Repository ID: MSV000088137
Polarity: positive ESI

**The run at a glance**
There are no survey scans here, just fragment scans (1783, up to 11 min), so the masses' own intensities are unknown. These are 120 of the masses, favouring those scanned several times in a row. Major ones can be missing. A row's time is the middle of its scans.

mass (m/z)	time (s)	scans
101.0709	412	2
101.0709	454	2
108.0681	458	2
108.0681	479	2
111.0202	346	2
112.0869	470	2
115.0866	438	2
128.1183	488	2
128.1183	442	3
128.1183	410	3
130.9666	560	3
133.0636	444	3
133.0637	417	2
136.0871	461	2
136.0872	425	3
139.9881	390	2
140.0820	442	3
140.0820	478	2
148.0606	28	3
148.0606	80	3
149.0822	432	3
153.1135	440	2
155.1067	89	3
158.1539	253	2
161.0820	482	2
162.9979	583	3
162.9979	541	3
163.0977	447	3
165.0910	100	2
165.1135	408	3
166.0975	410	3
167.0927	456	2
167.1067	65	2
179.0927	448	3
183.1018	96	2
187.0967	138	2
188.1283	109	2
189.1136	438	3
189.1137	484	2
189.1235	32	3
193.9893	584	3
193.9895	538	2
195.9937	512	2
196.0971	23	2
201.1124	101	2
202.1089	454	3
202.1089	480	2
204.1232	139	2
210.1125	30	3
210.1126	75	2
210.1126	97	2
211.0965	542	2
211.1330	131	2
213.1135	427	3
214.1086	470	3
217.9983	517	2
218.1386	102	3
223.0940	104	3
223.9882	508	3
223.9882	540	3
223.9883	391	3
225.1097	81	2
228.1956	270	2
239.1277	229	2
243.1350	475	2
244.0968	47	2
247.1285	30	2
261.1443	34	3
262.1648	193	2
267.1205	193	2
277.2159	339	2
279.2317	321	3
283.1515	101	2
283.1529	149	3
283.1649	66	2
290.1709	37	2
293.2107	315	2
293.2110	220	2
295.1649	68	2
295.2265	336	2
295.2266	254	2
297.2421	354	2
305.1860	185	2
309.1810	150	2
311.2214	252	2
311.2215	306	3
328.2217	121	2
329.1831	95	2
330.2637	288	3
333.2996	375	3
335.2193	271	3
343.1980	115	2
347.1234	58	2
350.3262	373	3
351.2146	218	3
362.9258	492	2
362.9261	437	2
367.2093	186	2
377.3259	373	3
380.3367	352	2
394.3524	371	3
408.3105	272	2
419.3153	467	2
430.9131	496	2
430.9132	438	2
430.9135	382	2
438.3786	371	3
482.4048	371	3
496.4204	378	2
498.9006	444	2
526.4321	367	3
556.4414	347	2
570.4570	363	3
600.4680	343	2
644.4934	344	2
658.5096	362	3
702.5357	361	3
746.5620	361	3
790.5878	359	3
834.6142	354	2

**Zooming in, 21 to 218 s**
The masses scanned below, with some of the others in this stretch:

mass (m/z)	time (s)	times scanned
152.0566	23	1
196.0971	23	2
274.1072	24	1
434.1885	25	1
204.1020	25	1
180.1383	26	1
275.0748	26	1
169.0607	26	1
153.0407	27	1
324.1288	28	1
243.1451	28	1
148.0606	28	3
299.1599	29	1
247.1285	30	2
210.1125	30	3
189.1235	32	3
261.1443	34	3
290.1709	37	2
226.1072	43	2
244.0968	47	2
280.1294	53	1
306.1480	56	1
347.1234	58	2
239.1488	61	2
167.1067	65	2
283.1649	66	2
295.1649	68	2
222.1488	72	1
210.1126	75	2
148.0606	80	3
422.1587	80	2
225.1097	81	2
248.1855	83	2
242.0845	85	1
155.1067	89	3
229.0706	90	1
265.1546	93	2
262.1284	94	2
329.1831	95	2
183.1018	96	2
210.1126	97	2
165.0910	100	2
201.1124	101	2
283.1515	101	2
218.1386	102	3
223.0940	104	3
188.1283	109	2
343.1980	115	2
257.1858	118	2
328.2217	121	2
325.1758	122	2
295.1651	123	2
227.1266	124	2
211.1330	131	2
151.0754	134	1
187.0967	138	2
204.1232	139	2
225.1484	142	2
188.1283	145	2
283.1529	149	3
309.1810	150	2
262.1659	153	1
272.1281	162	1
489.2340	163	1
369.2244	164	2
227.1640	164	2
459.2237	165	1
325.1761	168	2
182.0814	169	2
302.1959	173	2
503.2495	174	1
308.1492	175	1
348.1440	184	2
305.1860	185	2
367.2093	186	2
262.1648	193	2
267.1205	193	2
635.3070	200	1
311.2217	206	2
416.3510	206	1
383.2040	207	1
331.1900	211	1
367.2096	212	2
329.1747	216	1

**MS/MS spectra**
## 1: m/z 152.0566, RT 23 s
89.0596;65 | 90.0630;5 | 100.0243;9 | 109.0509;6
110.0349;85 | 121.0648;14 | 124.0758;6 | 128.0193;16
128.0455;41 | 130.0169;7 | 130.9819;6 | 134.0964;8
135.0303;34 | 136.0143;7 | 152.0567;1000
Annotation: The ion is C5H6N5O+.

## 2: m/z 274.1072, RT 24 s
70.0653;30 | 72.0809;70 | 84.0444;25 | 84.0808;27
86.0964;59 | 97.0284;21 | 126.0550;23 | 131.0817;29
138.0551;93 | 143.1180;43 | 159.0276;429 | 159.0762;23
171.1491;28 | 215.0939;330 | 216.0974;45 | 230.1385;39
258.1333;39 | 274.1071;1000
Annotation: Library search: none. No formula scored well. By mass alone: 143.1180 C7H15N2O+, 138.0551 C7H8NO2+, 131.0817 C5H11N2O2+, 126.0550 C6H8NO2+, 86.0964 C5H12N+, 84.0808 C5H10N+, 84.0444 C4H6NO+, 72.0809 C4H10N+, 70.0653 C4H8N+.

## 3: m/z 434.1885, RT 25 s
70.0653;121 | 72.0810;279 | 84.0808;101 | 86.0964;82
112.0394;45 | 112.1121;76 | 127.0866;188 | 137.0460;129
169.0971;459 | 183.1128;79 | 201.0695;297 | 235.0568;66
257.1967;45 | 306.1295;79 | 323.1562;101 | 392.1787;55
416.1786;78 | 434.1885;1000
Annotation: Ion C17H32N5O4S2+, likely [M+H]+ of C17H31N5O4S2; structure open. Estimated probability 0.84. Class: Carboxylic acids and derivatives.
Fragment ions: 70.0653 = C4H8N+ | 72.0810 = C4H10N+ | 84.0808 = C5H10N+ | 86.0964 = C5H12N+ | 112.0394 = C5H6NO2+ | 112.1121 = C7H14N+ | 127.0866 = C6H11N2O+ | 169.0971 = C8H13N2O2+ | 183.1128 = C9H15N2O2+ | 257.1967 = C12H25N4O2+ | 323.1562 = C12H27N4O2S2+ | 392.1787 = C15H30N5O3S2+ | 416.1786 = C17H30N5O3S2+ | 434.1885 = C17H32N5O4S2+ precursor

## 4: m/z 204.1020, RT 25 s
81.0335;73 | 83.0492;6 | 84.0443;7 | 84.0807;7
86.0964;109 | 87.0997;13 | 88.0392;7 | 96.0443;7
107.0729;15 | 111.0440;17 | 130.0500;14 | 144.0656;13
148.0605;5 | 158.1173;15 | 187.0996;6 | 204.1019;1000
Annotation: Best ion formula, uncertain: C12H14NO2+.

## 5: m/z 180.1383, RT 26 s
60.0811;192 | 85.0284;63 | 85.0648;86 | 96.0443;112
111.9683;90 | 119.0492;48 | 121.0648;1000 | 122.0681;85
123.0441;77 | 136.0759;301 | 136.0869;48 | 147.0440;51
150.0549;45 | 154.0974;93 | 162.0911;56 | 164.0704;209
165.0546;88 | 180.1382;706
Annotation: Likely Candicine, C[N+](C)(C)CCc1ccc(O)cc1 (C11H18NO, [M]+). Estimated probability 0.77. Class: Benzene and substituted derivatives.
Fragment ions: 60.0811 = C3H10N+ protonated trimethylamine | 85.0648 = C5H9O+ | 96.0443 = C5H6NO+ | 121.0648 = C8H9O+ from *CCc1ccc(O)cc1 | 136.0759 = C8H10NO+ | 180.1382 = C11H18NO+ precursor
Structure candidates for C11H18NO [M]+, most likely first: Candicine, C[N+](C)(C)CCc1ccc(O)cc1: 0.77 | not listed: 0.23

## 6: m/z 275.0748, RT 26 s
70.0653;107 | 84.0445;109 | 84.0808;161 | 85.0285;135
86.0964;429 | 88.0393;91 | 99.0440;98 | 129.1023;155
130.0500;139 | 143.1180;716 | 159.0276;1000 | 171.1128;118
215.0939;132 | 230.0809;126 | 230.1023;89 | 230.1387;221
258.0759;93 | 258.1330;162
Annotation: Likely Deoxyinosine, O=c1[nH]cnc2c1ncn2C1CC(O)C(CO)O1 (C10H12N4O4, [M+Na]+).

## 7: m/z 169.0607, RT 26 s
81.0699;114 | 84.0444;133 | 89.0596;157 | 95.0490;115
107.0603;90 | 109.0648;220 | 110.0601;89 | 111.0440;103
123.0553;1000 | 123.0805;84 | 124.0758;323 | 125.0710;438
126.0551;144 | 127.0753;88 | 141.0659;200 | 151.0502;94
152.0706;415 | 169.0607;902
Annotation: Ion C7H9N2O3+, likely [M+H]+ of C7H8N2O3; structure open. Estimated probability 0.82.
Fragment ions: 81.0699 = C6H9+ | 84.0444 = C4H6NO+ | 95.0490 = C6H7O+ | 107.0603 = C6H7N2+ | 110.0601 = C6H8NO+ | 111.0440 = C6H7O2+ | 123.0553 = C6H7N2O+ | 125.0710 = C6H9N2O+ | 126.0551 = C6H8NO2+ | 141.0659 = C6H9N2O2+ | 151.0502 = C7H7N2O2+ | 169.0607 = C7H9N2O3+ precursor

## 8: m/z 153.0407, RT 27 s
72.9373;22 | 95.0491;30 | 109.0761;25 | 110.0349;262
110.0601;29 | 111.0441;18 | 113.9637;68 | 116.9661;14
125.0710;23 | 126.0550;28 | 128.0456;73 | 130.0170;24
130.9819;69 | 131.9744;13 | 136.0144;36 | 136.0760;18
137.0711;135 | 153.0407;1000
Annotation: Ion C5H5N4O2+, likely [M+H]+ of C5H4N4O2; structure open.

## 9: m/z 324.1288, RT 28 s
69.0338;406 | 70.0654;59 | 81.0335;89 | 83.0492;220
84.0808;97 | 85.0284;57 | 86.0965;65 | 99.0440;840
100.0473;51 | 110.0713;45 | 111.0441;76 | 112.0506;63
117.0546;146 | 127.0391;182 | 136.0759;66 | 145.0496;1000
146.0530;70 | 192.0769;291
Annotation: Best ion formula, uncertain: C12H22NO9+. Estimated probability 0.58.
Fragment ions: 69.0338 = C4H5O+ | 81.0335 = C5H5O+ | 83.0492 = C5H7O+ | 85.0284 = C4H5O2+ | 99.0440 = C5H7O2+ | 111.0441 = C6H7O2+ | 117.0546 = C5H9O3+ | 127.0391 = C6H7O3+ | 145.0496 = C6H9O4+

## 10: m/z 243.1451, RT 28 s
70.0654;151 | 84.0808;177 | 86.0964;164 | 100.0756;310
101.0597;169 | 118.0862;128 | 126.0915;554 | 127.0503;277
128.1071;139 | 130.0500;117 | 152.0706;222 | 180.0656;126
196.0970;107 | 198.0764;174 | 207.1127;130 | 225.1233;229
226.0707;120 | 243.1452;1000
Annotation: Ion C10H19N4O3+, likely [M+H]+ of C10H18N4O3; structure open. A better scan would help confirm this. Estimated probability 0.73.
Fragment ions: 70.0654 = C4H8N+ | 84.0808 = C5H10N+ | 86.0964 = C5H12N+ | 100.0756 = C5H10NO+ | 101.0597 = C5H9O2+ | 118.0862 = C5H12NO2+ | 126.0915 = C7H12NO+ | 127.0503 = C5H7N2O2+ | 128.1071 = C7H14NO+ | 130.0500 = C5H8NO3+ | 152.0706 = C8H10NO2+ | 243.1452 = C10H19N4O3+ precursor

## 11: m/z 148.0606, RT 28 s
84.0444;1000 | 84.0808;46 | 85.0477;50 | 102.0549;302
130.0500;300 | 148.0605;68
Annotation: Neutral formula C5H9NO4 ([M+H]+); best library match glutamic acid, SMILES NC(CCC(=O)O)C(=O)O. (Organic acids and derivatives > Carboxylic acids and derivatives).
Fragment ions: 84.0444 = C4H6NO+ | 102.0549 = C4H8NO2+ | 130.0500 = C5H8NO3+ | 148.0605 = C5H10NO4+ precursor

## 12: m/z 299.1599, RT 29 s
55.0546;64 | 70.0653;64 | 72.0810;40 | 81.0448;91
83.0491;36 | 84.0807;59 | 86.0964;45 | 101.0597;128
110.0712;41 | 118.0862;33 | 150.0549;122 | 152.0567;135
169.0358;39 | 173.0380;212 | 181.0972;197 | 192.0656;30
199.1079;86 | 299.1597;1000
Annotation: Best ion formula, uncertain: C14H23N2O5+. This ion alone may not settle the call. Estimated probability 0.75.
Fragment ions: 55.0546 = C4H7+ | 70.0653 = C4H8N+ | 72.0810 = C4H10N+ | 81.0448 = C4H5N2+ | 83.0491 = C5H7O+ | 84.0807 = C5H10N+ | 86.0964 = C5H12N+ | 101.0597 = C5H9O2+ | 118.0862 = C5H12NO2+ | 150.0549 = C8H8NO2+ | 181.0972 = C9H13N2O2+ | 199.1079 = C9H15N2O3+ | 299.1597 = C14H23N2O5+ precursor

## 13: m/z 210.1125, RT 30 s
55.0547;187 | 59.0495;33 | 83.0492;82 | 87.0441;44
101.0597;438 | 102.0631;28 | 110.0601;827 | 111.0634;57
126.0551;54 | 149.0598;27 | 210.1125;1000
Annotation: The ion is C11H16NO3+. Estimated probability 0.99.
Fragment ions: 55.0547 = C4H7+ | 83.0492 = C5H7O+ | 87.0441 = C4H7O2+ | 101.0597 = C5H9O2+ | 110.0601 = C6H8NO+ | 126.0551 = C6H8NO2+ | 210.1125 = C11H16NO3+ precursor
Structure candidates for C11H15NO3 [M+H]+, most likely first: 5-(4-methyl-2-oxo-1-pyridinyl)pentanoic acid, Cc1ccn(CCCCC(=O)O)c(=O)c1: 0.06 | 5-(3-methyl-2-oxo-1-pyridinyl)pentanoic acid, Cc1cccn(CCCCC(=O)O)c1=O: 0.04 | not listed: 0.90

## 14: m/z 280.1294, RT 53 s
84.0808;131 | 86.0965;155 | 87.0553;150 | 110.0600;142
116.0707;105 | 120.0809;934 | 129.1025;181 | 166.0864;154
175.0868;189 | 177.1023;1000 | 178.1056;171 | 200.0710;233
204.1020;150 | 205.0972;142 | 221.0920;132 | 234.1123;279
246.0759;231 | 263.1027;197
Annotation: Ion C13H18N3O4+, likely [M+H]+ of C13H17N3O4; structure open. Estimated probability 0.95. Class: Carboxylic acids and derivatives.
Fragment ions: 84.0808 = C5H10N+ | 86.0965 = C5H12N+ | 87.0553 = C3H7N2O+ | 110.0600 = C6H8NO+ | 116.0707 = C5H10NO2+ | 120.0809 = C8H10N+ | 129.1025 = C6H13N2O+ | 166.0864 = C9H12NO2+ | 175.0868 = C10H11N2O+ | 177.1023 = C10H13N2O+ | 200.0710 = C12H10NO2+ | 204.1020 = C12H14NO2+ | 205.0972 = C11H13N2O2+ | 221.0920 = C11H13N2O3+ | 263.1027 = C13H15N2O4+
Structure candidates for C13H17N3O4 [M+H]+, most likely first: asparaginyl-phenylalanine, NC(=O)CC(N)C(=O)NC(Cc1ccccc1)C(=O)O: 0.12 | Gly-Phe-Gly, NCC(=O)NC(Cc1ccccc1)C(=O)NCC(=O)O: 0.05 | not listed: 0.83

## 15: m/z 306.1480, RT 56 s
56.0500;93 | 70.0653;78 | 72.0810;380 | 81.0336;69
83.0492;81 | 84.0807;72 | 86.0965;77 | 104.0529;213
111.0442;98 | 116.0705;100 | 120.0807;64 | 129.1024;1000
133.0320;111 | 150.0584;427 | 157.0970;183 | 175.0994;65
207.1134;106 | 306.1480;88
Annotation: Ion C12H24N3O4S+, likely [M+H]+ of C12H23N3O4S; structure open. Estimated probability 0.96. Class: Carboxylic acids and derivatives.
Fragment ions: 56.0500 = C3H6N+ | 70.0653 = C4H8N+ | 72.0810 = C4H10N+ | 81.0336 = C5H5O+ | 83.0492 = C5H7O+ | 84.0807 = C5H10N+ | 86.0965 = C5H12N+ | 104.0529 = C4H10NS+ | 111.0442 = C6H7O2+ | 116.0705 = C5H10NO2+ | 120.0807 = C8H10N+ | 129.1024 = C6H13N2O+ | 133.0320 = C5H9O2S+ | 150.0584 = C5H12NO2S+ | 157.0970 = C7H13N2O2+ | 207.1134 = C11H15N2O2+ | 306.1480 = C12H24N3O4S+ precursor
Structure candidates for C12H23N3O4S [M+H]+, most likely first: Val-Gly-Met, CSCCC(NC(=O)CNC(=O)C(N)C(C)C)C(=O)O: 0.23 | Gly-Val-Met, CSCCC(NC(=O)C(NC(=O)CN)C(C)C)C(=O)O: 0.10 | not listed: 0.67

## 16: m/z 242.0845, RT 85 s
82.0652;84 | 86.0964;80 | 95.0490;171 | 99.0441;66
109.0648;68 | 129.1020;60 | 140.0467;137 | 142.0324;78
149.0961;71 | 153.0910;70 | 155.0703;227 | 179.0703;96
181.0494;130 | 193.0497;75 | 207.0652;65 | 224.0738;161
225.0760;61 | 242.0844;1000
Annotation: Best ion formula, uncertain: C11H16NO3S+. Estimated probability 0.52.
Fragment ions: 82.0652 = C5H8N+ | 86.0964 = C5H12N+ | 95.0490 = C6H7O+ | 99.0441 = C5H7O2+ | 109.0648 = C7H9O+ | 140.0467 = C7H8O3+• | 142.0324 = C6H8NOS+ | 149.0961 = C10H13O+ | 153.0910 = C9H13O2+ | 155.0703 = C8H11O3+ | 179.0703 = C10H11O3+ | 224.0738 = C11H14NO2S+ | 242.0844 = C11H16NO3S+ precursor

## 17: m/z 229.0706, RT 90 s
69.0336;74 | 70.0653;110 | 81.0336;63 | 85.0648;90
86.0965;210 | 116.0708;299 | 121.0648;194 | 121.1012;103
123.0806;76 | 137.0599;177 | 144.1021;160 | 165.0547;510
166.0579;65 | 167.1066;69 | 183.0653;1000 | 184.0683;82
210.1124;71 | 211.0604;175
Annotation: Formula C10H12O6 ([M+H]+), rings plus double bonds: 5. No structure assigned.
Fragment ions: 69.0336 = C4H5O+ | 81.0336 = C5H5O+ | 85.0648 = C5H9O+ | 121.0648 = C8H9O+ | 123.0806 = C8H11O+ | 137.0599 = C8H9O2+ | 165.0547 = C9H9O3+ | 183.0653 = C9H11O4+ | 211.0604 = C10H11O5+

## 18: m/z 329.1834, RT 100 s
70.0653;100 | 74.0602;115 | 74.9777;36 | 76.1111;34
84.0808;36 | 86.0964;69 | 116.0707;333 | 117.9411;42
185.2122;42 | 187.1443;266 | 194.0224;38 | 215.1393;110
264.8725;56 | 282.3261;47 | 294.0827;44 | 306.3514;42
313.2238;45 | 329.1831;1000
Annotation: The ion is C17H26N2NaO3+. This ion alone may not settle the call. Estimated probability 0.94.
Fragment ions: 70.0653 = C4H8N+ | 74.0602 = C3H8NO+ | 84.0808 = C5H10N+ | 86.0964 = C5H12N+ | 116.0707 = C5H10NO2+ | 187.1443 = C9H19N2O2+ | 215.1393 = C10H19N2O3+ | 329.1831 = C17H26N2NaO3+ precursor

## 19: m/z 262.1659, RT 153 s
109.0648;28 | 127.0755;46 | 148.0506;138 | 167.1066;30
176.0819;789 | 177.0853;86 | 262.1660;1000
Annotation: Ion C13H20N5O+, likely [M+H]+ of C13H19N5O; structure open. Estimated probability 0.97.
Fragment ions: 148.0506 = C7H6N3O+ | 176.0819 = C9H10N3O+ | 262.1660 = C13H20N5O+ precursor
Structure candidates for C13H19N5O [M+H]+, most likely first: O=c1n(CCCN2CCNCC2)nc2ccccn12 (in silico): 0.15 | not listed: 0.85

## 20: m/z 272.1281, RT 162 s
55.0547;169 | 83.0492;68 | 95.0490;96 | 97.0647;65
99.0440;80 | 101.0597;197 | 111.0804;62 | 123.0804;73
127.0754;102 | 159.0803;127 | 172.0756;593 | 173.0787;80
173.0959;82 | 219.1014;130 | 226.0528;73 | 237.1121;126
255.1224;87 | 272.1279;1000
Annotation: The ion is C16H18NO3+. Estimated probability 0.97.
Fragment ions: 55.0547 = C4H7+ | 83.0492 = C5H7O+ | 95.0490 = C6H7O+ | 97.0647 = C6H9O+ | 99.0440 = C5H7O2+ | 101.0597 = C5H9O2+ | 111.0804 = C7H11O+ | 123.0804 = C8H11O+ | 127.0754 = C7H11O2+ | 159.0803 = C11H11O+ | 172.0756 = C11H10NO+ | 173.0959 = C12H13O+ | 219.1014 = C13H15O3+ | 272.1279 = C16H18NO3+ precursor

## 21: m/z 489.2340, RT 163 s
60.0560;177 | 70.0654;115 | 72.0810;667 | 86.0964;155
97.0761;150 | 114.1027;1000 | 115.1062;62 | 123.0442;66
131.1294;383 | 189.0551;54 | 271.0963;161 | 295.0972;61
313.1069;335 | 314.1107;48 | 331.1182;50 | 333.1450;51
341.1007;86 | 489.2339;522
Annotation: Ion C24H33N4O7+, likely [M+H]+ of C24H32N4O7; structure open. Estimated probability 0.96.
Fragment ions: 70.0654 = C4H8N+ | 72.0810 = C4H10N+ | 86.0964 = C5H12N+ | 97.0761 = C5H9N2+ | 114.1027 = C5H12N3+ | 123.0442 = C7H7O2+ | 131.1294 = C5H15N4+ | 189.0551 = C11H9O3+ | 271.0963 = C16H15O4+ | 295.0972 = C18H15O4+ | 313.1069 = C18H17O5+ | 331.1182 = C18H19O6+ | 333.1450 = C17H21N2O5+ | 489.2339 = C24H33N4O7+ precursor

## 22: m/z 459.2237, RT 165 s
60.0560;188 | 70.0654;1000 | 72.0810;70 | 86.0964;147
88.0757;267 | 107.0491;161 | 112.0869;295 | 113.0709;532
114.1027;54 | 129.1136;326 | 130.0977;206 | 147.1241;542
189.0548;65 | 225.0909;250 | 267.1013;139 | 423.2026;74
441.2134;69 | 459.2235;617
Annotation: Ion C23H31N4O6+, likely [M+H]+ of C23H30N4O6; structure open. Estimated probability 0.90.
Fragment ions: 70.0654 = C4H8N+ | 72.0810 = C4H10N+ | 86.0964 = C5H12N+ | 88.0757 = C4H10NO+ | 107.0491 = C7H7O+ | 112.0869 = C5H10N3+ | 113.0709 = C5H9N2O+ | 114.1027 = C5H12N3+ | 129.1136 = C5H13N4+ | 130.0977 = C5H12N3O+ | 147.1241 = C5H15N4O+ | 189.0548 = C11H9O3+ | 225.0909 = C15H13O2+ | 267.1013 = C17H15O3+ | 423.2026 = C23H27N4O4+ | 441.2134 = C23H29N4O5+ | 459.2235 = C23H31N4O6+ precursor

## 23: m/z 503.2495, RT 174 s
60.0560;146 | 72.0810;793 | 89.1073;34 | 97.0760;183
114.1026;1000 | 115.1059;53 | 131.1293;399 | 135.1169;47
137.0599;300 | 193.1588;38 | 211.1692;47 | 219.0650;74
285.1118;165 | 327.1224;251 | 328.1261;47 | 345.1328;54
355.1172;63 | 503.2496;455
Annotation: Ion C25H35N4O7+, likely [M+H]+ of C25H34N4O7; structure open. Estimated probability 0.95.
Fragment ions: 72.0810 = C4H10N+ | 97.0760 = C5H9N2+ | 114.1026 = C5H12N3+ | 131.1293 = C5H15N4+ | 135.1169 = C10H15+ | 137.0599 = C8H9O2+ | 211.1692 = C13H23O2+ | 219.0650 = C12H11O4+ | 285.1118 = C17H17O4+ | 327.1224 = C19H19O5+ | 345.1328 = C19H21O6+ | 355.1172 = C20H19O6+ | 503.2496 = C25H35N4O7+ precursor

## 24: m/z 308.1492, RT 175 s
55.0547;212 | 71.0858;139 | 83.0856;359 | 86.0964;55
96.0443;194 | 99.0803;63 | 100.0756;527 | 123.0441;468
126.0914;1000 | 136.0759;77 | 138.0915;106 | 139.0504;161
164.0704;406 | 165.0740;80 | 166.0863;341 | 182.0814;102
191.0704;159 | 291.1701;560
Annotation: The ion is C16H22NO5+. Estimated probability 0.93.
Fragment ions: 55.0547 = C4H7+ | 71.0858 = C5H11+ | 83.0856 = C6H11+ | 86.0964 = C5H12N+ | 96.0443 = C5H6NO+ | 99.0803 = C6H11O+ | 100.0756 = C5H10NO+ | 123.0441 = C7H7O2+ | 126.0914 = C7H12NO+ | 136.0759 = C8H10NO+ | 138.0915 = C8H12NO+ | 164.0704 = C9H10NO2+ | 166.0863 = C9H12NO2+ | 182.0814 = C9H12NO3+ | 191.0704 = C11H11O3+

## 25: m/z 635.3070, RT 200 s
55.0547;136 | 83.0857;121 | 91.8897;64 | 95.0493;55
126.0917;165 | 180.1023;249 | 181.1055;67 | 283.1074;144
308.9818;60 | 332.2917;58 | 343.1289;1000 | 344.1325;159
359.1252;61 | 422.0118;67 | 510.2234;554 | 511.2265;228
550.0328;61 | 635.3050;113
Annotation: Ion C34H43N4O8+, likely [M+H]+ of C34H42N4O8; structure open. Estimated probability 0.94. Class: Tetrapyrroles and derivatives.
Fragment ions: 55.0547 = C4H7+ | 83.0857 = C6H11+ | 95.0493 = C6H7O+ | 126.0917 = C7H12NO+ | 180.1023 = C10H14NO2+ | 283.1074 = C16H15N2O3+ | 343.1289 = C18H19N2O5+ | 510.2234 = C27H32N3O7+ | 635.3050 = C34H43N4O8+ precursor

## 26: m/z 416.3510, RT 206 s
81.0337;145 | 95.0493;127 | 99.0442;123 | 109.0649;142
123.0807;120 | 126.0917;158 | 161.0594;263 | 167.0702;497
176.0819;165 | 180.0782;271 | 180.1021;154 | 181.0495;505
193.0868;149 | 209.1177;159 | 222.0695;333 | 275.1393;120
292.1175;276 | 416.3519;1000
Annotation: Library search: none. No formula scored well. By mass alone: 126.0917 C7H12NO+, 123.0807 C8H11O+, 109.0649 C7H9O+, 99.0442 C5H7O2+, 95.0493 C6H7O+, 81.0337 C5H5O+.

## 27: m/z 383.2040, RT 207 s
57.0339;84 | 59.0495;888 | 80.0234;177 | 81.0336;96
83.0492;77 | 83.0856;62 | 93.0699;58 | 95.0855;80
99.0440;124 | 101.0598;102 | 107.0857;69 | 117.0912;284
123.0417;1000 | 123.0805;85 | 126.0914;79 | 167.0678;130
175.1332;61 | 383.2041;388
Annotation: Ion C18H32NaO7+, likely [M+Na]+ of C18H32O7; structure open. This ion alone may not settle the call. Estimated probability 0.90.
Fragment ions: 57.0339 = C3H5O+ | 59.0495 = C3H7O+ | 81.0336 = C5H5O+ | 83.0492 = C5H7O+ | 83.0856 = C6H11+ | 93.0699 = C7H9+ | 95.0855 = C7H11+ | 99.0440 = C5H7O2+ | 101.0598 = C5H9O2+ | 107.0857 = C8H11+ | 117.0912 = C6H13O2+ | 123.0417 = C5H8NaO2+ | 123.0805 = C8H11O+ | 167.0678 = C7H12NaO3+ | 175.1332 = C9H19O3+ | 383.2041 = C18H32NaO7+ precursor

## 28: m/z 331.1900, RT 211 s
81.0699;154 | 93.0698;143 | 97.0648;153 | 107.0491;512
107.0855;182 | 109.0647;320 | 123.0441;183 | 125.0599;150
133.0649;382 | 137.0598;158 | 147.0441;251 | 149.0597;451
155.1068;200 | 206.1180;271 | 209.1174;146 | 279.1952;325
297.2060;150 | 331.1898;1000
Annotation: The ion is C20H27O4+. Estimated probability 0.98.
Fragment ions: 81.0699 = C6H9+ | 93.0698 = C7H9+ | 97.0648 = C6H9O+ | 107.0491 = C7H7O+ | 107.0855 = C8H11+ | 109.0647 = C7H9O+ | 123.0441 = C7H7O2+ | 125.0599 = C7H9O2+ | 133.0649 = C9H9O+ | 137.0598 = C8H9O2+ | 147.0441 = C9H7O2+ | 149.0597 = C9H9O2+ | 155.1068 = C9H15O2+ | 209.1174 = C12H17O3+ | 331.1898 = C20H27O4+ precursor

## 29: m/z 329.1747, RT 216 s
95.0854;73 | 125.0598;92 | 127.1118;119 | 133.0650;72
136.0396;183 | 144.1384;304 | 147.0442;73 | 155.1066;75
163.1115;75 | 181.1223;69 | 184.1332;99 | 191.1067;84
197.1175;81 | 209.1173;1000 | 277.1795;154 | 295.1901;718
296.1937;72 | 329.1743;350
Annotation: The ion is C20H25O4+.

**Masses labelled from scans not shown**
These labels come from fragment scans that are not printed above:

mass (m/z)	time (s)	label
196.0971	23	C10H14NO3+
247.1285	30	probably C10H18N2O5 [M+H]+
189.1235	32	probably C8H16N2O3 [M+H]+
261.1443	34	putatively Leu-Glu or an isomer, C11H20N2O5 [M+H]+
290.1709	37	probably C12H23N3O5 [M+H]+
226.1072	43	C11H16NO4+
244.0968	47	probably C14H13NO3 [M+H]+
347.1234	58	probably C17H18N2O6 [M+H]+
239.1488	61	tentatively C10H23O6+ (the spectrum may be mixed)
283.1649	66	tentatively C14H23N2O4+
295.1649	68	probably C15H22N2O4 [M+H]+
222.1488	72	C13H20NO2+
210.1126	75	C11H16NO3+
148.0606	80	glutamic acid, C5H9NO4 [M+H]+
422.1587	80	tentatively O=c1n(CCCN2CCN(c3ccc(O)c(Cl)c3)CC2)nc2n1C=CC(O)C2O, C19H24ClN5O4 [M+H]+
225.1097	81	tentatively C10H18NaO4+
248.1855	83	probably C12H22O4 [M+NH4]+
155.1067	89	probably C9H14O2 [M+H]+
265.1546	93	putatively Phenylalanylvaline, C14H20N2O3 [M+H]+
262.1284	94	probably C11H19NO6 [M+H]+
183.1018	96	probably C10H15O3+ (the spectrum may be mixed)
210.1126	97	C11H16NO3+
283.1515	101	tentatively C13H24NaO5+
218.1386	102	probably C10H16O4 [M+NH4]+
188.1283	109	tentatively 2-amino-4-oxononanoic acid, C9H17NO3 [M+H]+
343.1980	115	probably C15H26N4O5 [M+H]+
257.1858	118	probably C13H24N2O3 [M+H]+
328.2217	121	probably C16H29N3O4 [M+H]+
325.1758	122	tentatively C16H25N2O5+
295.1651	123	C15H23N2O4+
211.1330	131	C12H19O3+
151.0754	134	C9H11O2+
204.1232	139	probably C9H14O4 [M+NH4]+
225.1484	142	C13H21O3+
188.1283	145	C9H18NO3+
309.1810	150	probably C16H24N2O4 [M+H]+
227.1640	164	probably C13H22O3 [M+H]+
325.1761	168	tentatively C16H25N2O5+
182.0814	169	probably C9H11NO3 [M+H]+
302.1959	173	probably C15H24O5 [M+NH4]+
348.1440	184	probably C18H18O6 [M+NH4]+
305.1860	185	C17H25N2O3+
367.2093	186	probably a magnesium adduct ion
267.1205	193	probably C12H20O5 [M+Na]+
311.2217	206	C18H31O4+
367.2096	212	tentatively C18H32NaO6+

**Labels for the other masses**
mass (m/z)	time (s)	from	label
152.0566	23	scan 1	probably C5H6N5O+
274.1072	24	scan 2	not assigned
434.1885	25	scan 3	probably C17H31N5O4S2 [M+H]+
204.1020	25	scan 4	tentatively C12H14NO2+
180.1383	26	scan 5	likely Candicine, C11H18NO [M]+
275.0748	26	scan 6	likely Deoxyinosine, C10H12N4O4 [M+Na]+
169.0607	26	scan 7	probably C7H8N2O3 [M+H]+
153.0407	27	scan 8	probably C5H4N4O2 [M+H]+
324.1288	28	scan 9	tentatively C12H22NO9+
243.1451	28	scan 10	probably C10H18N4O3 [M+H]+
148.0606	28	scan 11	putatively glutamic acid, C5H9NO4 [M+H]+
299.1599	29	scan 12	tentatively C14H23N2O5+
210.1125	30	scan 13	C11H16NO3+
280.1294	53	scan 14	probably C13H17N3O4 [M+H]+
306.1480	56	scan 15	probably C12H23N3O4S [M+H]+
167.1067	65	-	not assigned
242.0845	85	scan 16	tentatively C11H16NO3S+
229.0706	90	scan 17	probably C10H12O6 [M+H]+
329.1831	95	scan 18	probably C17H26N2NaO3+
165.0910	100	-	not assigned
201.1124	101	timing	probably [M+H]+ of the molecule that gives 218.1386 (C10H16O4)
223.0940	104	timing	probably [M+Na]+ of the molecule that gives 218.1386 (C10H16O4)
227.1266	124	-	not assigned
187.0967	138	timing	probably [M+H]+ of the molecule that gives 204.1232 (C9H14O4)
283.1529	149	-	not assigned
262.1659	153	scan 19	probably C13H19N5O [M+H]+
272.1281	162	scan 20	C16H18NO3+
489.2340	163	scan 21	probably C24H32N4O7 [M+H]+
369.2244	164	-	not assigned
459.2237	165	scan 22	probably C23H30N4O6 [M+H]+
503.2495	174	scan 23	probably C25H34N4O7 [M+H]+
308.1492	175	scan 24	C16H22NO5+
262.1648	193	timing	probably [M+NH4]+ of the molecule that gives 267.1205 (C12H20O5)
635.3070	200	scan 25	probably C34H42N4O8 [M+H]+
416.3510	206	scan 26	not assigned
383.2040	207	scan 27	probably C18H32O7 [M+Na]+
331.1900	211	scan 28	C20H27O4+
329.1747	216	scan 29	probably C20H25O4+

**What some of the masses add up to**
- At 102 s, 3 masses probably come from one molecule, C10H16O4: 218.1386 [M+NH4]+, 201.1124 [M+H]+ and 223.0940 [M+Na]+.
- At 139 s, 2 masses probably come from one molecule, C9H14O4: 204.1232 [M+NH4]+ and 187.0967 [M+H]+.
- At 193 s, 2 masses probably come from one molecule, C12H20O5: 267.1205 [M+Na]+ and 262.1648 [M+NH4]+.